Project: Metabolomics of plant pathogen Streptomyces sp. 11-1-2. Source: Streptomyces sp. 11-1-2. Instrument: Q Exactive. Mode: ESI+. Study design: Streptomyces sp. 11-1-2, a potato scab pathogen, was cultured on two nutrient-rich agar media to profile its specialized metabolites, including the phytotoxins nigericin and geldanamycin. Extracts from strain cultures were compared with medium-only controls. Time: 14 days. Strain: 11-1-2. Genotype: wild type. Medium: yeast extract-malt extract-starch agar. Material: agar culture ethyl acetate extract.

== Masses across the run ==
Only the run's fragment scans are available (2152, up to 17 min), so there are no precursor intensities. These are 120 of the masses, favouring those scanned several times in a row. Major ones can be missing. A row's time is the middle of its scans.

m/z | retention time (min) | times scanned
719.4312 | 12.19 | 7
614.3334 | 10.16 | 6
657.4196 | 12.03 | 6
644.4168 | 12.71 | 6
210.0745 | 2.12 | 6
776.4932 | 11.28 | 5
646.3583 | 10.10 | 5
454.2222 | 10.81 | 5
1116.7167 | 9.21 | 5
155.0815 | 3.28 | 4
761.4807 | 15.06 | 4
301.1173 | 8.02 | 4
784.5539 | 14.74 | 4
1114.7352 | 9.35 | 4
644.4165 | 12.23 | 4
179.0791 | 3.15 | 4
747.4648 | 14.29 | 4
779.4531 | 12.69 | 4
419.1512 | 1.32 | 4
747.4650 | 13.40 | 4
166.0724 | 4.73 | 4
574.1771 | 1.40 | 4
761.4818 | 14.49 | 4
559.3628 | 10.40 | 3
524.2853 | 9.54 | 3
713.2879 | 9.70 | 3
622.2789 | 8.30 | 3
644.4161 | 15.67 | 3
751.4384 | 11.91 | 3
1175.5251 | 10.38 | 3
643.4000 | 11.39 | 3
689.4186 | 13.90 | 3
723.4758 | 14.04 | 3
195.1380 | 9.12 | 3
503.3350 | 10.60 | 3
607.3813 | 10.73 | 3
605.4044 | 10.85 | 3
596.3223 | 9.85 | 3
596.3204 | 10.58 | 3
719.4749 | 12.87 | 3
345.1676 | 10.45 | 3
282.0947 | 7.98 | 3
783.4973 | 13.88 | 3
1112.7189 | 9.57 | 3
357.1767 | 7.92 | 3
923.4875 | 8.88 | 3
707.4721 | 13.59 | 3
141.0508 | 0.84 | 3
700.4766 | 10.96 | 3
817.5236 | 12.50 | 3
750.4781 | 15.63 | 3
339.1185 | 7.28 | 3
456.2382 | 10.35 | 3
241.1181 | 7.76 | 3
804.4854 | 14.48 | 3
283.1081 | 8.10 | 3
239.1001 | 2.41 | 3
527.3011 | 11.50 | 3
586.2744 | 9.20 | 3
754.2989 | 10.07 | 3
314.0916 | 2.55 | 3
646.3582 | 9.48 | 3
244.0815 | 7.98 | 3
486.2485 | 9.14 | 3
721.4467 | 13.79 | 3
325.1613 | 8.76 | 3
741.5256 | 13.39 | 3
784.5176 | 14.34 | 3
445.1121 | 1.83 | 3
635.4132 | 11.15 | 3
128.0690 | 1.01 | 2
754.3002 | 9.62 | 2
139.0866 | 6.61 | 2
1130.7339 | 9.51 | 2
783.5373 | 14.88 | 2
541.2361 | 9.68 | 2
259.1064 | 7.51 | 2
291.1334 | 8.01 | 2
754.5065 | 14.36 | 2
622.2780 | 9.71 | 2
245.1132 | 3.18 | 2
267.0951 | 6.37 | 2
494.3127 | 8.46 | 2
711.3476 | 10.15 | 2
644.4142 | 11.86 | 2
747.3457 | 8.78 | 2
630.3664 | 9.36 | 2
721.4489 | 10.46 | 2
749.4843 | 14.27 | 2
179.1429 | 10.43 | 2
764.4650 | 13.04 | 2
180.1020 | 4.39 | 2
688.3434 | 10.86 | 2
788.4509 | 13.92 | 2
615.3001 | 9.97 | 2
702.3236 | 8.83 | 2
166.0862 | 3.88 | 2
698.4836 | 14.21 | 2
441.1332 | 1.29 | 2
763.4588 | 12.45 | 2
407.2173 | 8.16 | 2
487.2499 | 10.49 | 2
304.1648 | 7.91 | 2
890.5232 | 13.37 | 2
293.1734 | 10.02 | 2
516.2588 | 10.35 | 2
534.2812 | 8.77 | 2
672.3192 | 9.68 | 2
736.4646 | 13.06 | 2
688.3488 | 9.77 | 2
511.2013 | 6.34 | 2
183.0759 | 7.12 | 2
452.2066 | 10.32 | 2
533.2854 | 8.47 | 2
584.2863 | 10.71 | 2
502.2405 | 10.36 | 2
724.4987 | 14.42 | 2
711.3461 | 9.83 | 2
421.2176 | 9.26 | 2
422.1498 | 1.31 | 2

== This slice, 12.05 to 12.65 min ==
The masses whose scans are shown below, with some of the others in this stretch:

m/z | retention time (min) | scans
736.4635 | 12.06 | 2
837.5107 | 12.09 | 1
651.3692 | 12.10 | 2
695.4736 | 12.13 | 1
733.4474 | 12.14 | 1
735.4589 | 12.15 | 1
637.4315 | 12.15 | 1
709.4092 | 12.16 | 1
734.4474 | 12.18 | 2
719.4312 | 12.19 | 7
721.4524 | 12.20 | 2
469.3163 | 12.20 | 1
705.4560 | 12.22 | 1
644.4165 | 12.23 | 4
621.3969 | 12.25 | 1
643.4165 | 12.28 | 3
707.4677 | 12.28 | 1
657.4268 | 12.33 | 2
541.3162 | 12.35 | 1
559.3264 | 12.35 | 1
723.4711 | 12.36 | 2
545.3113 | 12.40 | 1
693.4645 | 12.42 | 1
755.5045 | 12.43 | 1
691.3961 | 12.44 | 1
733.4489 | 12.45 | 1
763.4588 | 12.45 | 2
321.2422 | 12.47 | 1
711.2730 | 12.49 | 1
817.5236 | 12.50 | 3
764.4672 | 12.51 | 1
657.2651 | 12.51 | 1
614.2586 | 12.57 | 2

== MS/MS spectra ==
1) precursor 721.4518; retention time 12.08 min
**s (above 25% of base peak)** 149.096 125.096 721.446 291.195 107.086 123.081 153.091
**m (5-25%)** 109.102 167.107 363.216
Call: Candidate ion formulas, none certain: C40H65O11+, score 0.74. If right, neutral C40H64O11, [M+H]+. If C40H65O11+: fragments: 363.216 C21H31O5+, 291.195 C18H27O3+, 167.107 C10H15O2+, 153.091 C9H13O2+, 149.096 C10H13O+, 125.096 C8H13O+, 123.081 C8H11O+, 109.102 C8H13+, 107.086 C8H11+.

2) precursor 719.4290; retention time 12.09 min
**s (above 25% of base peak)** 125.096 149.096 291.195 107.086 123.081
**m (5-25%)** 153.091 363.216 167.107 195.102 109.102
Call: By mass alone: 149.096 C10H13O+, 125.096 C8H13O+, 123.081 C8H11O+, 109.102 C8H13+, 107.086 C8H11+. Candidate ion formulas, none certain: C40H64O9P+, score 0.24.

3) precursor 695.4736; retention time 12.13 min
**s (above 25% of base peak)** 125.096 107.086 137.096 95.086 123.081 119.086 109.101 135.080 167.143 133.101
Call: Ion formula probably C39H67O10+.
Peak assignments:
  95.086 = C7H11+
  107.086 = C8H11+
  109.101 = C8H13+
  119.086 = C9H11+
  123.081 = C8H11O+
  125.096 = C8H13O+
  133.101 = C10H13+
  135.080 = C9H11O+
  137.096 = C9H13O+
  167.143 = C11H19O+
Chance of each structure for C39H66O10 [M+H]+:
  CC1CC(C)C(O)(CO)OC1C1CC(C)C(C2(C)CCC(C3(C)CC(C)C4(OC(CC5CCC(C)C(C(C)C(=O)O)O5)CCC4C)O3)O2)O1: 5%
  COC1CC(CC2CCC(C)C(C(C)C(=O)O)O2)OC2(OC(C)(C3CCC(C)(C4OC(C5OC(O)C(C)CC5C)CC4C)O3)CC2C)C1C: 5%
  CC(=CC(C)C(=O)O)CCC(O)CC1CC(O)C(C)C2(O1)OC(C)(C1CCC(C)(C3OC(C4OC(CO)C(C)CC4C)CC3C)O1)CC2C: 4%
  other: 86%

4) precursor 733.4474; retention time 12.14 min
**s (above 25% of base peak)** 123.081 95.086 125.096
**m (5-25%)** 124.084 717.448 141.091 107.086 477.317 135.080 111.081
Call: By mass alone: 141.091 C8H13O2+, 135.080 C9H11O+, 125.096 C8H13O+, 123.081 C8H11O+, 111.081 C7H11O+, 107.086 C8H11+, 95.086 C7H11+. Candidate ion formulas, none certain: C36H65N2O13+, score 0.09; C48H61O6+, score 0.09.

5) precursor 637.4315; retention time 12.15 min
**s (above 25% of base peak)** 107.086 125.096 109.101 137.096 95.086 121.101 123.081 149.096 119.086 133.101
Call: Ion formula probably C36H61O9+.
Peak assignments:
  95.086 = C7H11+
  107.086 = C8H11+
  109.101 = C8H13+
  119.086 = C9H11+
  121.101 = C9H13+
  123.081 = C8H11O+
  125.096 = C8H13O+
  133.101 = C10H13+
  137.096 = C9H13O+
  149.096 = C10H13O+

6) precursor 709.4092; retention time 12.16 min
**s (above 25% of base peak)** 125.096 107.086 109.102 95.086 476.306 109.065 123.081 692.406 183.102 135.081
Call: By mass alone: 135.081 C9H11O+, 125.096 C8H13O+, 123.081 C8H11O+, 109.102 C8H13+, 109.065 C7H9O+, 107.086 C8H11+, 95.086 C7H11+.

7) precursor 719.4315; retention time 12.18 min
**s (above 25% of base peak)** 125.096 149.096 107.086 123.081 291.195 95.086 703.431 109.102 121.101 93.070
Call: By mass alone: 149.096 C10H13O+, 125.096 C8H13O+, 123.081 C8H11O+, 121.101 C9H13+, 109.102 C8H13+, 107.086 C8H11+, 95.086 C7H11+, 93.070 C7H9+.

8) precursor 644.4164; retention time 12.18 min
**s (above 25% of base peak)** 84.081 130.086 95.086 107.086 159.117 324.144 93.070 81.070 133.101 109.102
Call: Ion formula C37H58NO8+; adduct and structure open. This scan alone may not settle the call.
Peak assignments:
  81.070 = C6H9+
  84.081 = C5H10N+
  93.070 = C7H9+
  95.086 = C7H11+
  107.086 = C8H11+
  109.102 = C8H13+
  130.086 = C6H12NO2+
  133.101 = C10H13+
  159.117 = C12H15+
  324.144 = C16H22NO6+

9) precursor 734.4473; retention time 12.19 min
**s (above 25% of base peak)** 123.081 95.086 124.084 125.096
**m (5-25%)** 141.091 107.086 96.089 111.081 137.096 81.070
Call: Ion formula probably C40H64NO11+.
Peak assignments:
  81.070 = C6H9+
  95.086 = C7H11+
  107.086 = C8H11+
  111.081 = C7H11O+
  123.081 = C8H11O+
  125.096 = C8H13O+
  137.096 = C9H13O+
  141.091 = C8H13O2+

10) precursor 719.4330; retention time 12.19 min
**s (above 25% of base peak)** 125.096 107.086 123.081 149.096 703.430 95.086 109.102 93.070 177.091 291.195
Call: By mass alone: 149.096 C10H13O+, 125.096 C8H13O+, 123.081 C8H11O+, 109.102 C8H13+, 107.086 C8H11+, 95.086 C7H11+, 93.070 C7H9+. Candidate ion formulas, none certain: C35H63N2O13+, score 0.26.

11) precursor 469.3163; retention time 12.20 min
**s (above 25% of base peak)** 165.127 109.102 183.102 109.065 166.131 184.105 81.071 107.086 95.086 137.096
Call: Candidate ion formulas, none certain: C26H45O7+, score 0.53. If right, neutral C26H44O7, [M+H]+. If C26H45O7+: fragments: 183.102 C10H15O3+, 165.127 C11H17O+, 137.096 C9H13O+, 109.102 C8H13+, 109.065 C7H9O+, 107.086 C8H11+, 95.086 C7H11+, 81.071 C6H9+.

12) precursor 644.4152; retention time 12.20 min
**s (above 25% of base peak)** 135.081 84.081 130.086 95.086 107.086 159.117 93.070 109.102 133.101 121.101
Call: Ion formula C37H58NO8+; adduct and structure open.
Peak assignments:
  84.081 = C5H10N+
  93.070 = C7H9+
  95.086 = C7H11+
  107.086 = C8H11+
  109.102 = C8H13+
  121.101 = C9H13+
  130.086 = C6H12NO2+
  133.101 = C10H13+
  135.081 = C9H11O+
  159.117 = C12H15+

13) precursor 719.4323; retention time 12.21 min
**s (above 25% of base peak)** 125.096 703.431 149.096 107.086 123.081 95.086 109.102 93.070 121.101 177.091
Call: By mass alone: 149.096 C10H13O+, 125.096 C8H13O+, 123.081 C8H11O+, 121.101 C9H13+, 109.102 C8H13+, 107.086 C8H11+, 95.086 C7H11+, 93.070 C7H9+.

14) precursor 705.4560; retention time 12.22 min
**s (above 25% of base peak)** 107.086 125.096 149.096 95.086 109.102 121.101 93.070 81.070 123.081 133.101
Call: By mass alone: 149.096 C10H13O+, 133.101 C10H13+, 125.096 C8H13O+, 123.081 C8H11O+, 121.101 C9H13+, 109.102 C8H13+, 107.086 C8H11+, 95.086 C7H11+, 93.070 C7H9+, 81.070 C6H9+. Candidate ion formulas, none certain: C32H69N2O12S+, score 0.45.

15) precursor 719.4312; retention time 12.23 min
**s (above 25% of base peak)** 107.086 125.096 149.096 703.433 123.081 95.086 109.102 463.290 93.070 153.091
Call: By mass alone: 149.096 C10H13O+, 125.096 C8H13O+, 123.081 C8H11O+, 109.102 C8H13+, 107.086 C8H11+, 95.086 C7H11+, 93.070 C7H9+.

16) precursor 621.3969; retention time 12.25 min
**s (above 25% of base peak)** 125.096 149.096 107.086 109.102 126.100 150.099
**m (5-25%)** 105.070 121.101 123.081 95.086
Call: Ion formula C35H57O9+; adduct and structure open.
Peak assignments:
  95.086 = C7H11+
  105.070 = C8H9+
  107.086 = C8H11+
  109.102 = C8H13+
  121.101 = C9H13+
  123.081 = C8H11O+
  125.096 = C8H13O+
  149.096 = C10H13O+

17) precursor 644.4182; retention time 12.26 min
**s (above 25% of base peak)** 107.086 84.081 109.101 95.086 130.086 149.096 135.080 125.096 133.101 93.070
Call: Ion formula probably C37H58NO8+. This scan alone may not settle the call.
Peak assignments:
  84.081 = C5H10N+
  93.070 = C7H9+
  95.086 = C7H11+
  107.086 = C8H11+
  109.101 = C8H13+
  125.096 = C8H13O+
  130.086 = C6H12NO2+
  133.101 = C10H13+
  135.080 = C9H11O+
  149.096 = C10H13O+

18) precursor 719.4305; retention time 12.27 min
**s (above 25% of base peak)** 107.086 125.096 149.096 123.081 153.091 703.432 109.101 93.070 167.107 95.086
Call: By mass alone: 149.096 C10H13O+, 125.096 C8H13O+, 123.081 C8H11O+, 109.101 C8H13+, 107.086 C8H11+, 95.086 C7H11+, 93.070 C7H9+.

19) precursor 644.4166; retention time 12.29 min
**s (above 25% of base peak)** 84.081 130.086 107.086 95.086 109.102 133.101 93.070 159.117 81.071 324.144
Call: Ion formula C37H58NO8+; adduct and structure open. This scan alone may not settle the call.
Peak assignments:
  81.071 = C6H9+
  84.081 = C5H10N+
  93.070 = C7H9+
  95.086 = C7H11+
  107.086 = C8H11+
  109.102 = C8H13+
  130.086 = C6H12NO2+
  133.101 = C10H13+
  159.117 = C12H15+
  324.144 = C16H22NO6+

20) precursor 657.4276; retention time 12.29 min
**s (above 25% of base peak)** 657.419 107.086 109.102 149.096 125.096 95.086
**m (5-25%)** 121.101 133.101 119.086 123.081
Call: Candidate ion formulas, none certain: C39H62O6P+, score 0.54. If right, neutral C39H61O6P, [M+H]+. If C39H62O6P+: fragment formulas: 149.096 C10H13O+, 133.101 C10H13+, 125.096 C8H13O+, 123.081 C8H11O+, 121.101 C9H13+, 119.086 C9H11+, 109.102 C8H13+, 107.086 C8H11+, 95.086 C7H11+.

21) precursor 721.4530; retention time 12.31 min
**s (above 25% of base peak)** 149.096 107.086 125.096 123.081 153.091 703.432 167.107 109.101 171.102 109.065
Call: Ion formula C40H65O11+; adduct and structure open.
Peak assignments:
  107.086 = C8H11+
  109.065 = C7H9O+
  109.101 = C8H13+
  123.081 = C8H11O+
  125.096 = C8H13O+
  149.096 = C10H13O+
  153.091 = C9H13O2+
  167.107 = C10H15O2+
  171.102 = C9H15O3+

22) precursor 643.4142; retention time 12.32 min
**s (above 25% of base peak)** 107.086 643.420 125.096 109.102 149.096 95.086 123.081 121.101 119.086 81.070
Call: By mass alone: 149.096 C10H13O+, 125.096 C8H13O+, 123.081 C8H11O+, 121.101 C9H13+, 119.086 C9H11+, 109.102 C8H13+, 107.086 C8H11+, 95.086 C7H11+, 81.070 C6H9+. Candidate ion formulas, none certain: C45H55O3+, score 0.48.

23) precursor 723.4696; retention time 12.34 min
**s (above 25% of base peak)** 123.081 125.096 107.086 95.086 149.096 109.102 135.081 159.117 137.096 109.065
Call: By mass alone: 159.117 C12H15+, 149.096 C10H13O+, 137.096 C9H13O+, 135.081 C9H11O+, 125.096 C8H13O+, 123.081 C8H11O+, 109.102 C8H13+, 109.065 C7H9O+, 107.086 C8H11+, 95.086 C7H11+.

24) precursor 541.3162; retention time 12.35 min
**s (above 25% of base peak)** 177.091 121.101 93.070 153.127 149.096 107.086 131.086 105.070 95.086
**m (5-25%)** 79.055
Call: Ion formula probably C32H45O7+.
Peak assignments:
  79.055 = C6H7+
  93.070 = C7H9+
  95.086 = C7H11+
  105.070 = C8H9+
  107.086 = C8H11+
  121.101 = C9H13+
  131.086 = C10H11+
  149.096 = C10H13O+
  153.127 = C10H17O+
  177.091 = C11H13O2+

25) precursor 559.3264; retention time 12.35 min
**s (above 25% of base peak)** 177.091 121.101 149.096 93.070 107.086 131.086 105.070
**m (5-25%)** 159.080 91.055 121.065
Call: Ion formula probably C32H47O8+. Another ion of the same compound would help confirm this.
Peak assignments:
  91.055 = C7H7+
  93.070 = C7H9+
  105.070 = C8H9+
  107.086 = C8H11+
  121.065 = C8H9O+
  121.101 = C9H13+
  131.086 = C10H11+
  149.096 = C10H13O+
  159.080 = C11H11O+
  177.091 = C11H13O2+

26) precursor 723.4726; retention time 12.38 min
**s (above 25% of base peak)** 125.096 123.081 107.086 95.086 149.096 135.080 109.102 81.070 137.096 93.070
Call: By mass alone: 149.096 C10H13O+, 137.096 C9H13O+, 135.080 C9H11O+, 125.096 C8H13O+, 123.081 C8H11O+, 109.102 C8H13+, 107.086 C8H11+, 95.086 C7H11+, 93.070 C7H9+, 81.070 C6H9+. Candidate ion formulas, none certain: C46H63N2O5+, score 0.21.

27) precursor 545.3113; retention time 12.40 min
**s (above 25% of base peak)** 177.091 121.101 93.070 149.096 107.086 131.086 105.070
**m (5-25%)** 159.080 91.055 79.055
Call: Ion formula probably C31H45O8+.
Peak assignments:
  79.055 = C6H7+
  91.055 = C7H7+
  93.070 = C7H9+
  105.070 = C8H9+
  107.086 = C8H11+
  121.101 = C9H13+
  131.086 = C10H11+
  149.096 = C10H13O+
  159.080 = C11H11O+
  177.091 = C11H13O2+

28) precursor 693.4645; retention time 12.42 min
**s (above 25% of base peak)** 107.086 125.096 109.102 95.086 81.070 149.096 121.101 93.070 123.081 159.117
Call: By mass alone: 159.117 C12H15+, 149.096 C10H13O+, 125.096 C8H13O+, 123.081 C8H11O+, 121.101 C9H13+, 109.102 C8H13+, 107.086 C8H11+, 95.086 C7H11+, 93.070 C7H9+, 81.070 C6H9+. Candidate ion formulas, none certain: C43H66O5P+, score 0.20.

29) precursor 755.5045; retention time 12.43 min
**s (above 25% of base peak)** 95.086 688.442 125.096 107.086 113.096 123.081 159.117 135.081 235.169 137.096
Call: By mass alone: 159.117 C12H15+, 137.096 C9H13O+, 135.081 C9H11O+, 125.096 C8H13O+, 123.081 C8H11O+, 113.096 C7H13O+, 107.086 C8H11+, 95.086 C7H11+. Candidate ion formulas, none certain: C40H71N2O11+, score 0.31.

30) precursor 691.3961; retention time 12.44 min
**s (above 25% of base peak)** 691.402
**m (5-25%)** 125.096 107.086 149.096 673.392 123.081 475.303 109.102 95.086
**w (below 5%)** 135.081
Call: By mass alone: 149.096 C10H13O+, 135.081 C9H11O+, 125.096 C8H13O+, 123.081 C8H11O+, 109.102 C8H13+, 107.086 C8H11+, 95.086 C7H11+.

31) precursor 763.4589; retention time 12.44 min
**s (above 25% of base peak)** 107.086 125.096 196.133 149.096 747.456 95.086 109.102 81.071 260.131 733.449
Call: Precursor loses CH2O to 733.449. By mass alone: 149.096 C10H13O+, 125.096 C8H13O+, 109.102 C8H13+, 107.086 C8H11+, 95.086 C7H11+.

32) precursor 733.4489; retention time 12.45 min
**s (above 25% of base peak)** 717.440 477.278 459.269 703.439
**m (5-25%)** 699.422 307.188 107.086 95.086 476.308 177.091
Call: Precursor loses CH2O to 703.439. By mass alone: 107.086 C8H11+, 95.086 C7H11+.

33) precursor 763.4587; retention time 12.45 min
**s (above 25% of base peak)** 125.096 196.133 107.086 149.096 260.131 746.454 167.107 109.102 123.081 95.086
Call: By mass alone: 149.096 C10H13O+, 125.096 C8H13O+, 123.081 C8H11O+, 109.102 C8H13+, 107.086 C8H11+, 95.086 C7H11+.

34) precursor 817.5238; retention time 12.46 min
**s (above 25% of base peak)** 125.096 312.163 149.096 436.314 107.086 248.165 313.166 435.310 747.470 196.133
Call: By mass alone: 149.096 C10H13O+, 125.096 C8H13O+, 107.086 C8H11+.

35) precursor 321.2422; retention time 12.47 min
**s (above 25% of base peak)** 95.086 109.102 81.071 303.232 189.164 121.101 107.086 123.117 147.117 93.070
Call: Ion formula C20H33O3+; adduct and structure open.
Peak assignments:
  81.071 = C6H9+
  93.070 = C7H9+
  95.086 = C7H11+
  107.086 = C8H11+
  109.102 = C8H13+
  121.101 = C9H13+
  123.117 = C9H15+ (loss of C11H18O3)
  147.117 = C11H15+ (loss of C9H18O3)
  189.164 = C14H21+ (loss of C6H12O3)
  303.232 = C20H31O2+ (loss of H2O)

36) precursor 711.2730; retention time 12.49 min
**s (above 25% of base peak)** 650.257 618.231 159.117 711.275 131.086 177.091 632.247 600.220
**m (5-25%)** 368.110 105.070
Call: By mass alone: 159.117 C12H15+, 131.086 C10H11+, 105.070 C8H9+.

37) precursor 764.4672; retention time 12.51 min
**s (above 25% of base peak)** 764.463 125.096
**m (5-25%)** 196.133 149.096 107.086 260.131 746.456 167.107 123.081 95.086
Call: By mass alone: 149.096 C10H13O+, 125.096 C8H13O+, 123.081 C8H11O+, 107.086 C8H11+, 95.086 C7H11+.

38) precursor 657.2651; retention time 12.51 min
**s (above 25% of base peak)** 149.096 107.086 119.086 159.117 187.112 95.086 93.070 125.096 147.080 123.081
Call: By mass alone: 159.117 C12H15+, 149.096 C10H13O+, 147.080 C10H11O+, 125.096 C8H13O+, 123.081 C8H11O+, 119.086 C9H11+, 107.086 C8H11+, 95.086 C7H11+, 93.070 C7H9+. Candidate ion formulas, none certain: C33H41N2O12+, score 0.20.

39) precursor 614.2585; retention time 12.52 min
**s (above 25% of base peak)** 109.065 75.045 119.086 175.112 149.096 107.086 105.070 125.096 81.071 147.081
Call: By mass alone: 149.096 C10H13O+, 125.096 C8H13O+, 119.086 C9H11+, 109.065 C7H9O+, 107.086 C8H11+, 105.070 C8H9+.

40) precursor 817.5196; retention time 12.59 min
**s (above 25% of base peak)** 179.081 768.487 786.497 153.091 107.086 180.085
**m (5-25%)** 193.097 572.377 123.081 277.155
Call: By mass alone: 123.081 C8H11O+, 107.086 C8H11+.

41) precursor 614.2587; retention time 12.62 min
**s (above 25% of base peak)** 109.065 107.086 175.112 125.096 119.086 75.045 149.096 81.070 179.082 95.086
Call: By mass alone: 149.096 C10H13O+, 125.096 C8H13O+, 119.086 C9H11+, 109.065 C7H9O+, 107.086 C8H11+, 95.086 C7H11+, 81.070 C6H9+. Candidate ion formulas, none certain: C32H40NO11+, score 0.13.

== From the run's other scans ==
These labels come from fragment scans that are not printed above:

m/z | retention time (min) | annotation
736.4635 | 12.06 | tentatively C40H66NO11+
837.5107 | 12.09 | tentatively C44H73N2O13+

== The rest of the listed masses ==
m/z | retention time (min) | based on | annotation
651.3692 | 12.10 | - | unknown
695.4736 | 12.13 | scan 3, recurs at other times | tentatively C39H67O10+ (perhaps background, or a peak's tail)
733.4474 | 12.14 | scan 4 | unknown
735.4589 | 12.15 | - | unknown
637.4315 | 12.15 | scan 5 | tentatively C36H61O9+
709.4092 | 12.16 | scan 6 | unknown
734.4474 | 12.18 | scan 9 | tentatively C40H64NO11+
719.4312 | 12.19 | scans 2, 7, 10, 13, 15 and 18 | unknown
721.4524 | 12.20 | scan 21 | C40H65O11+
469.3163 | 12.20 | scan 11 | unknown
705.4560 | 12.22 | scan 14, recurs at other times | unknown (perhaps background, or a peak's tail)
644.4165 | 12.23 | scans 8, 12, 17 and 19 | probably C37H58NO8+
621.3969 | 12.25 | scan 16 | C35H57O9+
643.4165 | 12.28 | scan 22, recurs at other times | unknown (perhaps background, or a peak's tail)
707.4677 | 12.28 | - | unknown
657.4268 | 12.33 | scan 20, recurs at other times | unknown (perhaps background, or a peak's tail)
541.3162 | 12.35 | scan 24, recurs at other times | tentatively C32H45O7+ (perhaps background, or a peak's tail)
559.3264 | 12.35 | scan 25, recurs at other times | tentatively C32H47O8+ (perhaps background, or a peak's tail)
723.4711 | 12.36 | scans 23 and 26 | unknown
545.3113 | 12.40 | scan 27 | tentatively C31H45O8+
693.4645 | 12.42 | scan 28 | unknown
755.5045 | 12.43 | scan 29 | unknown
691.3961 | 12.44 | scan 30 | unknown
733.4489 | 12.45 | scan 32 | unknown
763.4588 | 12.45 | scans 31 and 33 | unknown
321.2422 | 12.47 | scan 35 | C20H33O3+
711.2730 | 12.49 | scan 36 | unknown
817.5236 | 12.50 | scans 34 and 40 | unknown
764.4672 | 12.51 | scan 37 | unknown
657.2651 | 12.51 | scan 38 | unknown
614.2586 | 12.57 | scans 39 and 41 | unknown